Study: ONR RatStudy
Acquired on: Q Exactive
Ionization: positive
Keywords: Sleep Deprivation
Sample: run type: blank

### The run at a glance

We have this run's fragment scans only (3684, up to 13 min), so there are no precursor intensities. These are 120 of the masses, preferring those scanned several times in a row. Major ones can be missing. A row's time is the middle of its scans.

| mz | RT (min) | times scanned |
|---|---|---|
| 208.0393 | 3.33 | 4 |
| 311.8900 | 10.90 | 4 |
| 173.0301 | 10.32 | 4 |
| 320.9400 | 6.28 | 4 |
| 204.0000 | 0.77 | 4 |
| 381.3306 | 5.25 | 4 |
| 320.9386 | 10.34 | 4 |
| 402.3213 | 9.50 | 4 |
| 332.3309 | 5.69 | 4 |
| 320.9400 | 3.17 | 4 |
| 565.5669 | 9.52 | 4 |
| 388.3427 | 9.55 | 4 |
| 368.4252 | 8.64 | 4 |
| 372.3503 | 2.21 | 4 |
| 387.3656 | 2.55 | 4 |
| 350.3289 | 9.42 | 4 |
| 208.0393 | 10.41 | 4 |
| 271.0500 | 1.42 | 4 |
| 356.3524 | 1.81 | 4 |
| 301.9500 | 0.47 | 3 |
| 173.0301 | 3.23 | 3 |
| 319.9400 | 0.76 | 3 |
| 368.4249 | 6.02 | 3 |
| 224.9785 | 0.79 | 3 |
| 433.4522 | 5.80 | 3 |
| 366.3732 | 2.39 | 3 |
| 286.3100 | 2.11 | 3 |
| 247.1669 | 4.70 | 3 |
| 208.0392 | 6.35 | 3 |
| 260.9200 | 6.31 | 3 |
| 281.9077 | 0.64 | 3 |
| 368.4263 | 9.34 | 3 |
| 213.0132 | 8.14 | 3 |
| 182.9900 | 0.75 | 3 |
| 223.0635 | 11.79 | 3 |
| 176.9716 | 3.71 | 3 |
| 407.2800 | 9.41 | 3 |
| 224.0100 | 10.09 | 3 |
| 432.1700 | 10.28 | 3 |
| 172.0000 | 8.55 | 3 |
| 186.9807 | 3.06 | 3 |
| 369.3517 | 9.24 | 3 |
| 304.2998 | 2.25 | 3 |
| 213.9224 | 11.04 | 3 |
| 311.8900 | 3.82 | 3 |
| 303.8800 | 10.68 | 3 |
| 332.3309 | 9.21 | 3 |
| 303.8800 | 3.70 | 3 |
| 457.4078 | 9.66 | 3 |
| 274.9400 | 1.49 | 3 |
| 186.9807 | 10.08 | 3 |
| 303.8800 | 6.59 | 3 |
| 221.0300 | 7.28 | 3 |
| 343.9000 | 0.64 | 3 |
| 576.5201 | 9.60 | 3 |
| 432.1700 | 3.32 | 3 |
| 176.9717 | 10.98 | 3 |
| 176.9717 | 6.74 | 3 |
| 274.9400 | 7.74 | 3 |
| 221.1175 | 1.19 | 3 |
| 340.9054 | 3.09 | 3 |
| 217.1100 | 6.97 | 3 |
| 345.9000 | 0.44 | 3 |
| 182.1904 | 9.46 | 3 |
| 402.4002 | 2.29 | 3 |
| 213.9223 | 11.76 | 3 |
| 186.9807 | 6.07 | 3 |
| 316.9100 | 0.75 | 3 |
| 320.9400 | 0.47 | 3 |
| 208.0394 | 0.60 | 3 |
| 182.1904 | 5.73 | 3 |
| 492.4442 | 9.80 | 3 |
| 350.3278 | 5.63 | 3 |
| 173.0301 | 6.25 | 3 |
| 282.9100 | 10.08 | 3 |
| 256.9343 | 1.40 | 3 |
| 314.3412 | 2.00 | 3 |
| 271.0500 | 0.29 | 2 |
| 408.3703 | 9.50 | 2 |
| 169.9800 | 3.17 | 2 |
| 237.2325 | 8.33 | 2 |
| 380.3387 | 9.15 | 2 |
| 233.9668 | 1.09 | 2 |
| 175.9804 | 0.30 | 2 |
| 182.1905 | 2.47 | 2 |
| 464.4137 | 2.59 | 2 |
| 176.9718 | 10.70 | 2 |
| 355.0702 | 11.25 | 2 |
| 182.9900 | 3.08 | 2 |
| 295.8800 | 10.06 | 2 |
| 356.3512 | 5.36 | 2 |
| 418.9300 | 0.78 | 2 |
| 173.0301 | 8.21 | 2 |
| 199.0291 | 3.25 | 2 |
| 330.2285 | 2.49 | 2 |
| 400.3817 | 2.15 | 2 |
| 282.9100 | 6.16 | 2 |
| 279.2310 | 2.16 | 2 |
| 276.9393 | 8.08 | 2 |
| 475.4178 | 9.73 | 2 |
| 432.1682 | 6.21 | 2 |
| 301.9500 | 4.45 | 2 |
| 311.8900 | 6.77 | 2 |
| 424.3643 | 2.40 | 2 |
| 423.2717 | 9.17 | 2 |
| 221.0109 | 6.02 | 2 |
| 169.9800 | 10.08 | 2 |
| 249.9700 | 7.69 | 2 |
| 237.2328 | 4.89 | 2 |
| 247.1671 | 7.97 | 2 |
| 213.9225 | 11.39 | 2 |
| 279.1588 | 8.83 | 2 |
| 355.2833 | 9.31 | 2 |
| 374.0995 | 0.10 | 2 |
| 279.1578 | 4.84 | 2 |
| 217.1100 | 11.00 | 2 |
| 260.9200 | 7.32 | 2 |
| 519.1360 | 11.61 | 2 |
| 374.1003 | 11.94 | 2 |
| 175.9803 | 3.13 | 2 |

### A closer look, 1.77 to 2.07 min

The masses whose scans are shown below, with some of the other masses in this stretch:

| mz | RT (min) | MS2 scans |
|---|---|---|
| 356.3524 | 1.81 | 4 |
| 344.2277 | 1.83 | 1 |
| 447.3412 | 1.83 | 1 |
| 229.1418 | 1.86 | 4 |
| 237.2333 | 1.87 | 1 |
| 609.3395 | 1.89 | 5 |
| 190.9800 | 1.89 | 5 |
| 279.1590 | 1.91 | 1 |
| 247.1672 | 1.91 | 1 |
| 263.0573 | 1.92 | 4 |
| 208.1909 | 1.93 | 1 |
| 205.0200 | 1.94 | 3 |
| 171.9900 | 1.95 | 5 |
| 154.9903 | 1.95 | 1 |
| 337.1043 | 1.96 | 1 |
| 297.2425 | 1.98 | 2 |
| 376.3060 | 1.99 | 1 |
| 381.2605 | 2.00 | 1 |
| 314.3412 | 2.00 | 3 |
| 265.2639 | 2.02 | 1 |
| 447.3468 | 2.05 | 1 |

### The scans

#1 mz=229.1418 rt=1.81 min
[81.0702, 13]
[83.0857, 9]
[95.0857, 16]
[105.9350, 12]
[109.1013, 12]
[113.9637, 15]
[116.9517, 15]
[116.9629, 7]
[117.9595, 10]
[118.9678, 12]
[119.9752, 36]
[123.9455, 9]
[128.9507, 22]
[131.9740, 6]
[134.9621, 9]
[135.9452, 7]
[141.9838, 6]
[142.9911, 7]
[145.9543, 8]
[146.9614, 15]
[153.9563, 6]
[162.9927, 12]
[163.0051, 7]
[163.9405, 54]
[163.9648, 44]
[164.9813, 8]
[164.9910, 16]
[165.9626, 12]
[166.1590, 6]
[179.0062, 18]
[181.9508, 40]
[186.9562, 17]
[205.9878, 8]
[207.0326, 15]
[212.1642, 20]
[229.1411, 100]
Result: Losses from the precursor: C6H10O4 to 83.0857.

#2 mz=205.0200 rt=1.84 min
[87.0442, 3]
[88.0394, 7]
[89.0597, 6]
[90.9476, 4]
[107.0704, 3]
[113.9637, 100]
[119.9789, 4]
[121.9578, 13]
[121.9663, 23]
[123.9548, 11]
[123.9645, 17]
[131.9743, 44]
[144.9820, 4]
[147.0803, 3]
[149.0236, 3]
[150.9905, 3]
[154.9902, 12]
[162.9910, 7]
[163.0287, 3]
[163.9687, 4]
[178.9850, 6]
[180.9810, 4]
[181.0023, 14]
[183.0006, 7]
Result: Likely inorganic or metal-containing ion.

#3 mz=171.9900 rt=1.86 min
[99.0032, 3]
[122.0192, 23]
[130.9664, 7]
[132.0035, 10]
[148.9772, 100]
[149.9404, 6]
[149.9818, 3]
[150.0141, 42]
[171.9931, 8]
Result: Likely iron adduct ion: FeC2H9N2O2Na+.

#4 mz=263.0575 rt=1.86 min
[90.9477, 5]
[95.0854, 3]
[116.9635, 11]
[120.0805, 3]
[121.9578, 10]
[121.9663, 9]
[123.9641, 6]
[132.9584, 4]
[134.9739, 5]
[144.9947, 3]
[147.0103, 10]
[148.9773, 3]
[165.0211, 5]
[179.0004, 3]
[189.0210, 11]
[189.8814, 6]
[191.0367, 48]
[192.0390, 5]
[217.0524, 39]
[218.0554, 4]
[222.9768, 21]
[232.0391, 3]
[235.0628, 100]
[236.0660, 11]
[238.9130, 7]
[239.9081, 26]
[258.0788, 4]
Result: Tentative formulas, best first: C10H15O6S+, score 0.60. The first would be C10H14O6S as [M+H]+. Under C10H15O6S+: fragment formulas: 235.0628 C9H15O5S+, 217.0524 C9H13O4S+, 191.0367 C7H11O4S+, 189.0210 C7H9O4S+, 165.0211 C5H9O4S+, 147.0103 C5H7O3S+, 134.9739 C3H3O4S+, 132.9584 C3HO4S+, 116.9635 C3HO3S+. Losses from the precursor: CO to 235.0628, CH2O2 to 217.0524.

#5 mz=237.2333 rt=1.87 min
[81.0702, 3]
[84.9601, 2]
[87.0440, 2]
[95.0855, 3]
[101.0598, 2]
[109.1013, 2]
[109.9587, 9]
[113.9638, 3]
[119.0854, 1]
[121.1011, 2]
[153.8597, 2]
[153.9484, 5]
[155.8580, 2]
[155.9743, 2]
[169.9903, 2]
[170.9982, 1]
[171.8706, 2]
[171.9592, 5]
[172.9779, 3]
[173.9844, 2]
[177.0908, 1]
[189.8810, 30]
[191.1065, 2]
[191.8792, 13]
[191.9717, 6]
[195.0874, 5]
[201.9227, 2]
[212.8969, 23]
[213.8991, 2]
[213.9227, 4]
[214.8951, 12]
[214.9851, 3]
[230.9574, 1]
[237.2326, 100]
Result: No confident match or formula.

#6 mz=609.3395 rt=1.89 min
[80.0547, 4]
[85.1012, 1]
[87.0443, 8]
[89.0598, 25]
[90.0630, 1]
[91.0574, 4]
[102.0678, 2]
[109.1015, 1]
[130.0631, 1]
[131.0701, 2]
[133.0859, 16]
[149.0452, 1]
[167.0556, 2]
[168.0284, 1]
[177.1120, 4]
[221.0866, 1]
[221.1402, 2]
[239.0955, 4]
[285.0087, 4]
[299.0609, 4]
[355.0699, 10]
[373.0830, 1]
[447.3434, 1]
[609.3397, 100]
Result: Likely Cc1cc(CCC(=O)OCCOCCOCCOC(=O)CCc2cc(C)c(O)c(C(C)(C)C)c2)cc(C(C)(C)C)c1O or a close isomer (C34H50O8, [M+Na]+). This ion alone may not settle the call.
Annotated peaks:
- 87.0443 C4H7O2+
- 131.0701 C6H11O3+
- 149.0452 C5H9O5+
- 167.0556 C5H11O6+
- 609.3397 C34H50NaO8+ (precursor)

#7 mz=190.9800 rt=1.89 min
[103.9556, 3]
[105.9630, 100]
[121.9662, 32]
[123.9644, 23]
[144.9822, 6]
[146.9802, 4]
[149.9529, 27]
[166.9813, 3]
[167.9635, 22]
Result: Likely inorganic or metal-containing ion.

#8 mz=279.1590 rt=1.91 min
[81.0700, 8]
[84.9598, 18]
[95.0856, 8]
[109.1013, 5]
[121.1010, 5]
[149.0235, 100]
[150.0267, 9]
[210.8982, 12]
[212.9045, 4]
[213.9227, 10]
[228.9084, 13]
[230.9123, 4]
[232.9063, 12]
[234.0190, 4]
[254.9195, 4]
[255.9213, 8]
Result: Ion C16H23O4+, likely [M+H]+ of C16H22O4; structure open. Likely class: Benzene and substituted derivatives.
Structure candidates for C16H22O4 [M+H]+, most likely first:
- Dibutyl phthalate, CCCCOC(=O)c1ccccc1C(=O)OCCCC 0.10
- Diisobutyl phthalate, CC(C)COC(=O)c1ccccc1C(=O)OCC(C)C 0.03
- other 0.87
Annotated peaks:
- 81.0700 C6H9+
- 95.0856 C7H11+
- 109.1013 C8H13+
- 121.1010 C9H13+
- 149.0235 C8H5O3+

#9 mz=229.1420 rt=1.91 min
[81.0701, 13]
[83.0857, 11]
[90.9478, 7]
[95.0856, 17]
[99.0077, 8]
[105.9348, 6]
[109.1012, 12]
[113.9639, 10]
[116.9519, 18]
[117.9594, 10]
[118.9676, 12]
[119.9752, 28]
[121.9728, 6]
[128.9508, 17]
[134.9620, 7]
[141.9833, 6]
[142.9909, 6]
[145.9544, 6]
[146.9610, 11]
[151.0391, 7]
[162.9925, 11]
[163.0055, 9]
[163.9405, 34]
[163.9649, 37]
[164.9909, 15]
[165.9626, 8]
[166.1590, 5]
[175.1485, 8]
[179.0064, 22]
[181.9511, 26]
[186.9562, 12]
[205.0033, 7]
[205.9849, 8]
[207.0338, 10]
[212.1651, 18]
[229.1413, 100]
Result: Losses from the precursor: C6H10O4 to 83.0857.

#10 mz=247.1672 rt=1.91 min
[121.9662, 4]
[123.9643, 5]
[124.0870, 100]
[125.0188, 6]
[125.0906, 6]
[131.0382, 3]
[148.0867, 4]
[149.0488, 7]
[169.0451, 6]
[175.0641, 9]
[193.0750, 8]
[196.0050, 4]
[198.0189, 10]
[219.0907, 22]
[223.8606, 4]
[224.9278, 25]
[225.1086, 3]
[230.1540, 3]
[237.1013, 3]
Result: Tentative composition C12H19N6+. The call may need more than this one scan.
Annotated peaks:
- 124.0870 C6H10N3+

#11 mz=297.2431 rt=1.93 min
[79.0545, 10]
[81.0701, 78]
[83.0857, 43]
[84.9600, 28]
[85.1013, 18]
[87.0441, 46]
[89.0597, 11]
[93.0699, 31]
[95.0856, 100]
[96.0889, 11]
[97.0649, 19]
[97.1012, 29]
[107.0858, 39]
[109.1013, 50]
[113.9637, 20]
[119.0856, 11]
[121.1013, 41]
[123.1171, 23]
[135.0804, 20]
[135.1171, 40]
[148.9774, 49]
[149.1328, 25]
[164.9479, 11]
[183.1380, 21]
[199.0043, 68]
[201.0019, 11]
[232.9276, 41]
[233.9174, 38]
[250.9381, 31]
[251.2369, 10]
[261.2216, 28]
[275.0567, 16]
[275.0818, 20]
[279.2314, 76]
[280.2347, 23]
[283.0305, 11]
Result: Ion formula C18H33O3+; adduct and structure open.
Annotated peaks:
- 79.0545 C6H7+
- 81.0701 C6H9+
- 83.0857 C6H11+
- 85.1013 C6H13+
- 87.0441 C4H7O2+
- 93.0699 C7H9+
- 95.0856 C7H11+
- 97.0649 C6H9O+
- 97.1012 C7H13+
- 107.0858 C8H11+
- 109.1013 C8H13+
- 119.0856 C9H11+
- 121.1013 C9H13+
- 123.1171 C9H15+
- 135.0804 C9H11O+
- 135.1171 C10H15+
- 149.1328 C11H17+
- 183.1380 C11H19O2+
- 251.2369 C17H31O+
- 261.2216 C18H29O+
- 279.2314 C18H31O2+

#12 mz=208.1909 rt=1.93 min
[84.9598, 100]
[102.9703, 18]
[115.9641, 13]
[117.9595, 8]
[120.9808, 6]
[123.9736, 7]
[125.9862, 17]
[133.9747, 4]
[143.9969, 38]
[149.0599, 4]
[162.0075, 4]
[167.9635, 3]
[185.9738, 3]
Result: Tentative composition C10H26NO3+. The call may need more than this one scan. Some main peaks are unassigned, so the spectrum may be mixed.

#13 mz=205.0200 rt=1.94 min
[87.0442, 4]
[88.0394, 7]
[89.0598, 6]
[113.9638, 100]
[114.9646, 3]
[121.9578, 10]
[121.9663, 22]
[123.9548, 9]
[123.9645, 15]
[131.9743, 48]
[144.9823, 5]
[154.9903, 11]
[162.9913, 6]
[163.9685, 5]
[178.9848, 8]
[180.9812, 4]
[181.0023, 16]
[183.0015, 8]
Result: Likely inorganic or metal-containing ion.

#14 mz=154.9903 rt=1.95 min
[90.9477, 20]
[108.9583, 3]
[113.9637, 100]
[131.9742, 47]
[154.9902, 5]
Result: Likely inorganic or metal-containing ion.

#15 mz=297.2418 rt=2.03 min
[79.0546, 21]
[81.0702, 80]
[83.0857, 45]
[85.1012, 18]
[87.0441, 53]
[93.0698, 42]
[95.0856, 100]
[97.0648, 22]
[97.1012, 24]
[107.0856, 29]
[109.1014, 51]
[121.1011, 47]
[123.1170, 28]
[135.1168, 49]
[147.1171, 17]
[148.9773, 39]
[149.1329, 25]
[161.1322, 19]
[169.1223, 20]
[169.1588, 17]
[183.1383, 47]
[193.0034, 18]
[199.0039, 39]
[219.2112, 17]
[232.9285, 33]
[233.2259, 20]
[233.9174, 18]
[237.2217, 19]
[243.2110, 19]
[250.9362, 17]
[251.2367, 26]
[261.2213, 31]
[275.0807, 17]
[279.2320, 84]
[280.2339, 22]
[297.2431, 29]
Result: Ion formula C18H33O3+; adduct and structure open.
Annotated peaks:
- 79.0546 C6H7+
- 81.0702 C6H9+
- 83.0857 C6H11+
- 85.1012 C6H13+
- 87.0441 C4H7O2+
- 93.0698 C7H9+
- 95.0856 C7H11+
- 97.0648 C6H9O+
- 97.1012 C7H13+
- 107.0856 C8H11+
- 109.1014 C8H13+
- 121.1011 C9H13+
- 123.1170 C9H15+
- 135.1168 C10H15+
- 147.1171 C11H15+
- 149.1329 C11H17+
- 161.1322 C12H17+
- 169.1223 C10H17O2+
- 169.1588 C11H21O+
- 183.1383 C11H19O2+
- 219.2112 C16H27+
- 233.2259 C17H29+
- 237.2217 C16H29O+
- 243.2110 C18H27+
- 251.2367 C17H31O+
- 261.2213 C18H29O+
- 279.2320 C18H31O2+
- 297.2431 C18H33O3+ (precursor)

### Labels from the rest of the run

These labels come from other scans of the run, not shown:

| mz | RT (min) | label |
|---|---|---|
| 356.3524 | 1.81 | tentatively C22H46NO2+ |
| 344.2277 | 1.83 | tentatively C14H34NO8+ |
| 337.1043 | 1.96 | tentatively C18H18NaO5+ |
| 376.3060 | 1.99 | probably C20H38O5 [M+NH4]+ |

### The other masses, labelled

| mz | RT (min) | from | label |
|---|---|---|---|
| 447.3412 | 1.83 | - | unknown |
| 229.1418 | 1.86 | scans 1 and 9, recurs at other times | unknown (perhaps background, or a peak's tail) |
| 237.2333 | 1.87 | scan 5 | unknown |
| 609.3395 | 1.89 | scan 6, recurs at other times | likely Cc1cc(CCC(=O)OCCOCCOCCOC(=O)CCc2cc(C)c(O)c(C(C)(C)C)c2)cc(C(C)(C)C)c1O or an isomer, C34H50O8 [M+Na]+, usually a lab contaminant (perhaps background, or a peak's tail) |
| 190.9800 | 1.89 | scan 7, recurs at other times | probably an inorganic or metal-containing ion (perhaps background, or a peak's tail) |
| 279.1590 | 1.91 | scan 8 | probably C16H22O4 [M+H]+ |
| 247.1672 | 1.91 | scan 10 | tentatively C12H19N6+ |
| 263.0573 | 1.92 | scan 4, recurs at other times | unknown (perhaps background, or a peak's tail) |
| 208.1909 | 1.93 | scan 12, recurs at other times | tentatively C10H26NO3+ (the spectrum may be mixed) (perhaps background, or a peak's tail) |
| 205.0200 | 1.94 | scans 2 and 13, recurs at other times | probably an inorganic or metal-containing ion (perhaps background, or a peak's tail) |
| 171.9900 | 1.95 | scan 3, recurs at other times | probably an iron adduct ion (perhaps background, or a peak's tail) |
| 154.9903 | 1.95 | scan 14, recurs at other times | probably an inorganic or metal-containing ion (perhaps background, or a peak's tail) |
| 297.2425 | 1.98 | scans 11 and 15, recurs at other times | C18H33O3+ (perhaps background, or a peak's tail) |
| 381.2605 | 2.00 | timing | probably [M+Na]+ of the molecule that gives 376.3060 (C20H38O5) |
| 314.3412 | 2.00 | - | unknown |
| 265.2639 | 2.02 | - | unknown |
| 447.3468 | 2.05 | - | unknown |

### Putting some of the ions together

- At 1.99 min, 2 masses probably come from one molecule, C20H38O5: 376.3060 [M+NH4]+ and 381.2605 [M+Na]+.